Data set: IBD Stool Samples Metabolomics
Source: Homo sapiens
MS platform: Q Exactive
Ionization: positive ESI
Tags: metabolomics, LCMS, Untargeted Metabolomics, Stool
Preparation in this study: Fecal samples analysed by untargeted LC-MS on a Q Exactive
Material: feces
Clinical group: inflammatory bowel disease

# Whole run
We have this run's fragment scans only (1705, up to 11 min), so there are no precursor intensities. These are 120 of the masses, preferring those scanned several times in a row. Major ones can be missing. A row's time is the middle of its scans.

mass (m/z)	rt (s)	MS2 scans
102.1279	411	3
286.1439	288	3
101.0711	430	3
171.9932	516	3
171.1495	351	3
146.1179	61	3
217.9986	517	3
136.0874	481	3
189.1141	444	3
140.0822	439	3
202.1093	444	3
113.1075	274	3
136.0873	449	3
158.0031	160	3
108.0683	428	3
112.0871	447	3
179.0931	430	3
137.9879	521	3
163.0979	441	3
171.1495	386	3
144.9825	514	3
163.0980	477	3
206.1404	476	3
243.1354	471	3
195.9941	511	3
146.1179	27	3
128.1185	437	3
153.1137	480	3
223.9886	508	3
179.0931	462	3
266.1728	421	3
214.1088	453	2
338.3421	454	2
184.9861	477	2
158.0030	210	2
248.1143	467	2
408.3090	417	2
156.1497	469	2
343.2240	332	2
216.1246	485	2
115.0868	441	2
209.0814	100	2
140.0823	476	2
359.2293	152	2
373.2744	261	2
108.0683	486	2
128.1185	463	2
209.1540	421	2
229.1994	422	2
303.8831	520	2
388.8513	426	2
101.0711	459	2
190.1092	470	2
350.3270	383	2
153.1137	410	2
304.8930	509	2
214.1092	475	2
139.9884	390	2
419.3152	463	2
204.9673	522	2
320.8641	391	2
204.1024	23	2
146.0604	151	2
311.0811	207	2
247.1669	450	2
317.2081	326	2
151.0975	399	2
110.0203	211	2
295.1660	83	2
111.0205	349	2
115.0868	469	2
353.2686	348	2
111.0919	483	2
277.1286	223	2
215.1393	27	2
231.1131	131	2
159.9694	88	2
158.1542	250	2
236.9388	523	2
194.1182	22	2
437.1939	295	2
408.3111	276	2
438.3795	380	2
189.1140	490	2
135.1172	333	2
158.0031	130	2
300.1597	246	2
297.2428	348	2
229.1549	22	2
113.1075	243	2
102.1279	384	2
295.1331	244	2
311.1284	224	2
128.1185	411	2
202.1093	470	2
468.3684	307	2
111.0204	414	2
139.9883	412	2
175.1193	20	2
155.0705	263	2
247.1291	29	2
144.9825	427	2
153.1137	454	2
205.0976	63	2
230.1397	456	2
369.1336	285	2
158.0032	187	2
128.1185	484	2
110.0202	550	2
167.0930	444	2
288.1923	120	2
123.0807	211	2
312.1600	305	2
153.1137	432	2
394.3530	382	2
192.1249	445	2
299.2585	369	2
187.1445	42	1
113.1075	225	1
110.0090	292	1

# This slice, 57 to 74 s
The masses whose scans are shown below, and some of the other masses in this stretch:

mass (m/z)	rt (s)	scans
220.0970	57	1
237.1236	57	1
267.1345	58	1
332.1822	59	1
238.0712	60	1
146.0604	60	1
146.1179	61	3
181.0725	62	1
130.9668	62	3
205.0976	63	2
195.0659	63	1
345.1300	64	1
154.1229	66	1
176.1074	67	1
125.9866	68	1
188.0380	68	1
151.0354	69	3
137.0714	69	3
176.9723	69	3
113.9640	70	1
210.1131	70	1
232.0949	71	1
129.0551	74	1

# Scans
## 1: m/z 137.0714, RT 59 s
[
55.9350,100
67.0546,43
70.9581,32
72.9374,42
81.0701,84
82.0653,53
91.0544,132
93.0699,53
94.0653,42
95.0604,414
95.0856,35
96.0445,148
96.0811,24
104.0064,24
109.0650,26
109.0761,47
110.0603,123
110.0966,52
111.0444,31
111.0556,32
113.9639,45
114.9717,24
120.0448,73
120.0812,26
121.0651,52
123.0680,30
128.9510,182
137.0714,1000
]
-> Ion formula C7H9N2O+; adduct and structure open. Estimated probability 0.91.
Peak formulas, by exact mass:
- m/z 67.0546 C5H7+ (loss of C2H2N2O)
- m/z 81.0701 C6H9+ (loss of CN2O)
- m/z 82.0653 C5H8N+ (loss of C2HNO)
- m/z 94.0653 C6H8N+ (loss of HNCO)
- m/z 95.0604 C5H7N2+ (loss of C2H2O)
- m/z 96.0445 C5H6NO+ (loss of C2H3N)
- m/z 109.0761 C6H9N2+ (loss of CO)
- m/z 110.0603 C6H8NO+ (loss of HCN)
- m/z 111.0556 C5H7N2O+ (loss of C2H2)
- m/z 120.0448 C7H6NO+ (loss of NH3)
- m/z 137.0714 C7H9N2O+ (precursor)

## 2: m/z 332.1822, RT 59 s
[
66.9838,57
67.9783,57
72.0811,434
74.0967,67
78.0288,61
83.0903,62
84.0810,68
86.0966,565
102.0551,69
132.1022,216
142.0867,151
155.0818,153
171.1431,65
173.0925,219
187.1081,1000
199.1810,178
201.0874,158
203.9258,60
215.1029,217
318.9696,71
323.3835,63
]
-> [M+H]+ of C14H25N3O6; a weak lead is Asp-Val-Val, CC(C)C(NC(=O)C(NC(=O)C(N)CC(=O)O)C(C)C)C(=O)O or something close to it. Estimated probability 0.59. Likely class: Polypeptides.
Peak formulas, by exact mass:
- m/z 72.0811 C4H10N+
- m/z 74.0967 C4H12N+
- m/z 84.0810 C5H10N+
- m/z 86.0966 C5H12N+
- m/z 102.0551 C4H8NO2+
- m/z 132.1022 C6H14NO2+
- m/z 142.0867 C7H12NO2+
- m/z 155.0818 C7H11N2O2+
- m/z 173.0925 C7H13N2O3+
- m/z 187.1081 C8H15N2O3+
- m/z 199.1810 C11H23N2O+
- m/z 201.0874 C8H13N2O4+
- m/z 215.1029 C9H15N2O4+

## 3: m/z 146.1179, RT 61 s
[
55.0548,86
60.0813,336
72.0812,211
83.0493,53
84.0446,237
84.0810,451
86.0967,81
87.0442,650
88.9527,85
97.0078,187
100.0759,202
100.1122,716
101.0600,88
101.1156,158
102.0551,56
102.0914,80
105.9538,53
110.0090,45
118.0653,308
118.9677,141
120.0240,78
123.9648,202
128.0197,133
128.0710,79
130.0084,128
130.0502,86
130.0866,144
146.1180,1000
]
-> Ion formula C7H16NO2+; adduct and structure open. Estimated probability 0.99.
Peak formulas, by exact mass:
- m/z 55.0548 C4H7+ (loss of C3H9NO2)
- m/z 60.0813 C3H10N+ (loss of C4H6O2)
- m/z 72.0812 C4H10N+ (loss of C3H6O2)
- m/z 83.0493 C5H7O+
- m/z 84.0446 C4H6NO+
- m/z 84.0810 C5H10N+ (loss of C2H6O2)
- m/z 86.0967 C5H12N+ (loss of C2H4O2)
- m/z 87.0442 C4H7O2+ (loss of C3H9N)
- m/z 100.0759 C5H10NO+ (loss of C2H6O)
- m/z 100.1122 C6H14N+ (loss of CH2O2)
- m/z 101.0600 C5H9O2+ (loss of C2H7N)
- m/z 102.0551 C4H8NO2+ (loss of C3H8)
- m/z 102.0914 C5H12NO+ (loss of C2H4O)
- m/z 130.0866 C6H12NO2+ (loss of CH4)
- m/z 146.1180 C7H16NO2+ (precursor)

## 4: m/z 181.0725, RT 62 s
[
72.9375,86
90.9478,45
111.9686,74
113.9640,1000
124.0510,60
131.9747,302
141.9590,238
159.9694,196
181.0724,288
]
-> Ion formula C7H9N4O2+; adduct and structure open. Some main peaks are unassigned, so the spectrum may be mixed.

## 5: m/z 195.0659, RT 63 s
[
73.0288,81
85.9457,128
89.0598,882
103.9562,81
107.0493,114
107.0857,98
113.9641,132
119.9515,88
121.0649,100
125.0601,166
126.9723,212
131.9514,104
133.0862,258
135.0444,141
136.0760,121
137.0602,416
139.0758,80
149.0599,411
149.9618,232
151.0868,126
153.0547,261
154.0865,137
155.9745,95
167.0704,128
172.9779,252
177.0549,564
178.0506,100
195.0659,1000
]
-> C10H11O4+; most likely C10H10O4 as [M+H]+. No structure assigned.

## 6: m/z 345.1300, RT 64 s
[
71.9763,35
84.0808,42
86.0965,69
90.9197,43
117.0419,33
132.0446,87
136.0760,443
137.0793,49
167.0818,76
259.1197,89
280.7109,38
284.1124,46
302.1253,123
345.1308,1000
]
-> Ion formula probably C14H21N2O8+. This ion alone may not settle the call. Estimated probability 0.55.
Peak formulas, by exact mass:
- m/z 84.0808 C5H10N+
- m/z 86.0965 C5H12N+
- m/z 132.0446 C8H6NO+
- m/z 136.0760 C8H10NO+
- m/z 167.0818 C8H11N2O2+
- m/z 345.1308 C14H21N2O8+ (precursor)

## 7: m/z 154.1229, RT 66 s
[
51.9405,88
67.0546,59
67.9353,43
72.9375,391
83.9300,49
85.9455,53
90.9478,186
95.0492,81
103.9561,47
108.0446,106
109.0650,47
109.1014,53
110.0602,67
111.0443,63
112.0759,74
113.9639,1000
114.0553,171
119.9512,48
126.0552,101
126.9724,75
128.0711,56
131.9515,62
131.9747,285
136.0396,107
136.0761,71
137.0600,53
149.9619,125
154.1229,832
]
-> Ion formula probably C9H16NO+. This scan alone may not settle the call. Some main peaks are unassigned, so the spectrum may be mixed.

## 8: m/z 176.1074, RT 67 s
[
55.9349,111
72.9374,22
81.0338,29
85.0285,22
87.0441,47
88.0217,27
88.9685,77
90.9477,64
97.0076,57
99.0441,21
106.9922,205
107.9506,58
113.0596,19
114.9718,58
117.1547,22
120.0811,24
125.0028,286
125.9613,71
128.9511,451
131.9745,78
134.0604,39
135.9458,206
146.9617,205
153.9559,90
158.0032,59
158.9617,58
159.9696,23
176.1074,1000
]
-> Ion formula C11H14NO+; adduct and structure open. This scan alone may not settle the call. Some main peaks are unassigned, so the spectrum may be mixed.

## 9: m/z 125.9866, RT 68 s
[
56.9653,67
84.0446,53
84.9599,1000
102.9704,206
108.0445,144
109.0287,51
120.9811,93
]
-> Likely calcium adduct ion: CaC3H4NO2+. Estimated probability 0.65.

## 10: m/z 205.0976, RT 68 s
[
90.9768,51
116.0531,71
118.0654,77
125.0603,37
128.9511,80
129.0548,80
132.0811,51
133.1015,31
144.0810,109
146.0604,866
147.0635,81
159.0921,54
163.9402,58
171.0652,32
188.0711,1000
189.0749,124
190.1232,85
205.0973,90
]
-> Level 3: C11H12N2O2 | [M+H]+ | Tryptophan or isomer | NC(Cc1c[nH]c2ccccc12)C(=O)O Alternative with the same formula: O=C(O)CNCc1c[nH]c2ccccc12.
Peak formulas, by exact mass:
- m/z 118.0654 C8H8N+ (loss of C3H5NO2)
- m/z 132.0811 C9H10N+ (loss of C2H3NO2)
- m/z 144.0810 C10H10N+ (loss of CH3NO2)
- m/z 146.0604 C9H8NO+ (loss of C2H5NO)
- m/z 159.0921 C10H11N2+ (loss of CH2O2)
- m/z 188.0711 C11H10NO2+ (loss of NH3)
- m/z 205.0973 C11H13N2O2+ (precursor)

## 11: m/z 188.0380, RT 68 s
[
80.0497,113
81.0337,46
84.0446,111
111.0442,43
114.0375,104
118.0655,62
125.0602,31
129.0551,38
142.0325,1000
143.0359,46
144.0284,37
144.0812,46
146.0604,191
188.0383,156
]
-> [M+H]+ of C7H9NO3S; best candidate, uncertain: O=C(O)C1CSC2CCC(=O)N21. Estimated probability 0.57.
Peak formulas, by exact mass:
- m/z 80.0497 C5H6N+
- m/z 81.0337 C5H5O+
- m/z 84.0446 C4H6NO+
- m/z 111.0442 C6H7O2+ (loss of CH3NOS)
- m/z 114.0375 C5H8NS+ (loss of C2H2O3)
- m/z 142.0325 C6H8NOS+ (loss of CH2O2)
- m/z 188.0383 C7H10NO3S+ (precursor)
Possible structures for C7H9NO3S [M+H]+ (probability):
- O=C(O)C1CSC2CCC(=O)N21 (0.57)
- none of these (0.43)

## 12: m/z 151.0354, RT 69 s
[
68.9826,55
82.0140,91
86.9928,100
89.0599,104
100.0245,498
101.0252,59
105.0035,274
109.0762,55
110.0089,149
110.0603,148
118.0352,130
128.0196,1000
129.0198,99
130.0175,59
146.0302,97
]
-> Likely magnesium adduct ion: MgC5H7N2O2+. Estimated probability 0.79.

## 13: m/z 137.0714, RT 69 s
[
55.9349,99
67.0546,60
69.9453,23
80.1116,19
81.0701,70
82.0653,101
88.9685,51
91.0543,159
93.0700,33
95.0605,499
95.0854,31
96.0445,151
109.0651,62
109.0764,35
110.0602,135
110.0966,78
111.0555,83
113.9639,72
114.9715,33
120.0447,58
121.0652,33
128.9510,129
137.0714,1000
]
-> Ion formula C7H9N2O+; adduct and structure open. Estimated probability 0.91.
Peak formulas, by exact mass:
- m/z 67.0546 C5H7+ (loss of C2H2N2O)
- m/z 81.0701 C6H9+ (loss of CN2O)
- m/z 82.0653 C5H8N+ (loss of C2HNO)
- m/z 95.0605 C5H7N2+ (loss of C2H2O)
- m/z 96.0445 C5H6NO+ (loss of C2H3N)
- m/z 109.0764 C6H9N2+ (loss of CO)
- m/z 110.0602 C6H8NO+ (loss of HCN)
- m/z 111.0555 C5H7N2O+ (loss of C2H2)
- m/z 120.0447 C7H6NO+ (loss of NH3)
- m/z 137.0714 C7H9N2O+ (precursor)

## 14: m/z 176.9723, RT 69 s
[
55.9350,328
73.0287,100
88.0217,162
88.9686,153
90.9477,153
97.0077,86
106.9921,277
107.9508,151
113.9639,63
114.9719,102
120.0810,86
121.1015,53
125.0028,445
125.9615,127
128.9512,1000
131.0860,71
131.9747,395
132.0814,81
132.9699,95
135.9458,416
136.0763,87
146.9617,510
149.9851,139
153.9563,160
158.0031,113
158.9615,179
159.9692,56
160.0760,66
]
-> Reads as inorganic or metal-containing ion. Estimated probability 0.80.

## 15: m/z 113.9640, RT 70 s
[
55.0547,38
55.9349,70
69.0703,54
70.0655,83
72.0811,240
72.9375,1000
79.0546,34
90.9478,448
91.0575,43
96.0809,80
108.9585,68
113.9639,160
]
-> Likely iron adduct ion: FeC2H4NO+. Estimated probability 0.97.

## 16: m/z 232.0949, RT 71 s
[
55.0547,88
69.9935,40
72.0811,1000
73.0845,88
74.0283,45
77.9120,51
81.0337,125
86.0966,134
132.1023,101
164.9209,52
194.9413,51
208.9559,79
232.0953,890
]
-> Ion formula C11H15NNaO3+; adduct and structure open. This ion alone may not settle the call. Estimated probability 0.94.
Peak formulas, by exact mass:
- m/z 55.0547 C4H7+
- m/z 69.9935 C2NO2+
- m/z 72.0811 C4H10N+
- m/z 81.0337 C5H5O+
- m/z 86.0966 C5H12N+
- m/z 232.0953 C11H15NNaO3+ (precursor)

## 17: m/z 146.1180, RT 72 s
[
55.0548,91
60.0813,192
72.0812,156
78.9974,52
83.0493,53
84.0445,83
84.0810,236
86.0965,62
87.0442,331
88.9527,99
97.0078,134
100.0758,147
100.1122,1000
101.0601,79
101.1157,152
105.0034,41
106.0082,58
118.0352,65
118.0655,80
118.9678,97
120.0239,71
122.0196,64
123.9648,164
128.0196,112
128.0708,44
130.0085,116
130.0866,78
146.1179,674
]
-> Ion formula C7H16NO2+; adduct and structure open. Estimated probability 0.99.
Peak formulas, by exact mass:
- m/z 55.0548 C4H7+ (loss of C3H9NO2)
- m/z 60.0813 C3H10N+ (loss of C4H6O2)
- m/z 72.0812 C4H10N+ (loss of C3H6O2)
- m/z 83.0493 C5H7O+
- m/z 84.0445 C4H6NO+
- m/z 84.0810 C5H10N+ (loss of C2H6O2)
- m/z 86.0965 C5H12N+ (loss of C2H4O2)
- m/z 87.0442 C4H7O2+ (loss of C3H9N)
- m/z 100.0758 C5H10NO+ (loss of C2H6O)
- m/z 100.1122 C6H14N+ (loss of CH2O2)
- m/z 101.0601 C5H9O2+ (loss of C2H7N)
- m/z 130.0866 C6H12NO2+ (loss of CH4)
- m/z 146.1179 C7H16NO2+ (precursor)

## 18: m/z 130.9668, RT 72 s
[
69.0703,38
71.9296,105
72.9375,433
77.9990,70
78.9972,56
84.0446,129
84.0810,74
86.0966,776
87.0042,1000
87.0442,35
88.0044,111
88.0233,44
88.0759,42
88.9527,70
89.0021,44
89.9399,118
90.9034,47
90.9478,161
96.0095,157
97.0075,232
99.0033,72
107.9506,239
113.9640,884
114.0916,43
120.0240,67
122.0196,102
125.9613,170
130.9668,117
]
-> Likely iron adduct ion: FeC2H5NO2+. This scan alone may not settle the call. Estimated probability 0.95.

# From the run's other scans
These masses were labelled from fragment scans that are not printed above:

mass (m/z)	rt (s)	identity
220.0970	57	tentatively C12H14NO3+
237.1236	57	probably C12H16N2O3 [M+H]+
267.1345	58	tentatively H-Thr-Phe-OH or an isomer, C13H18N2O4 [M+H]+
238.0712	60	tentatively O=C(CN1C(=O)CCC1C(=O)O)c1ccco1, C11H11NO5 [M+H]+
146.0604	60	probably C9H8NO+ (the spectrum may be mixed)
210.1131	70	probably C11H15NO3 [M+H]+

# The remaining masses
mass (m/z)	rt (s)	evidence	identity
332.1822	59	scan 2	tentatively Asp-Val-Val or an isomer, C14H25N3O6 [M+H]+
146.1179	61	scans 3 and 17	C7H16NO2+
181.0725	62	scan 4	probably C7H9N4O2+ (the spectrum may be mixed)
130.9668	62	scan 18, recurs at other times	probably an iron adduct ion (perhaps background, or a peak's tail)
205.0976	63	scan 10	tentatively Tryptophan or an isomer, C11H12N2O2 [M+H]+
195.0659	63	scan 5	probably C10H10O4 [M+H]+
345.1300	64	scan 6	tentatively C14H21N2O8+
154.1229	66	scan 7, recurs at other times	tentatively C9H16NO+ (the spectrum may be mixed) (perhaps background, or a peak's tail)
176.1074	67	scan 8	probably C11H14NO+ (the spectrum may be mixed)
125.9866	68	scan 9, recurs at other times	probably a calcium adduct ion (perhaps background, or a peak's tail)
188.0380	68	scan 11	tentatively O=C(O)C1CSC2CCC(=O)N21, C7H9NO3S [M+H]+
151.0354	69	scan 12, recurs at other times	probably a magnesium adduct ion (perhaps background, or a peak's tail)
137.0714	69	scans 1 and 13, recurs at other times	C7H9N2O+ (perhaps background, or a peak's tail)
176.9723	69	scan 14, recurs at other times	probably an inorganic or metal-containing ion (perhaps background, or a peak's tail)
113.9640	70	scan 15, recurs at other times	probably an iron adduct ion (perhaps background, or a peak's tail)
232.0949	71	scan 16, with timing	probably [M+Na]+ of the molecule that gives 210.1131 (C11H15NO3)
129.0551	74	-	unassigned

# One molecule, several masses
- At 70 s, 2 masses probably come from one molecule, C11H15NO3: 210.1131 [M+H]+ and 232.0949 [M+Na]+.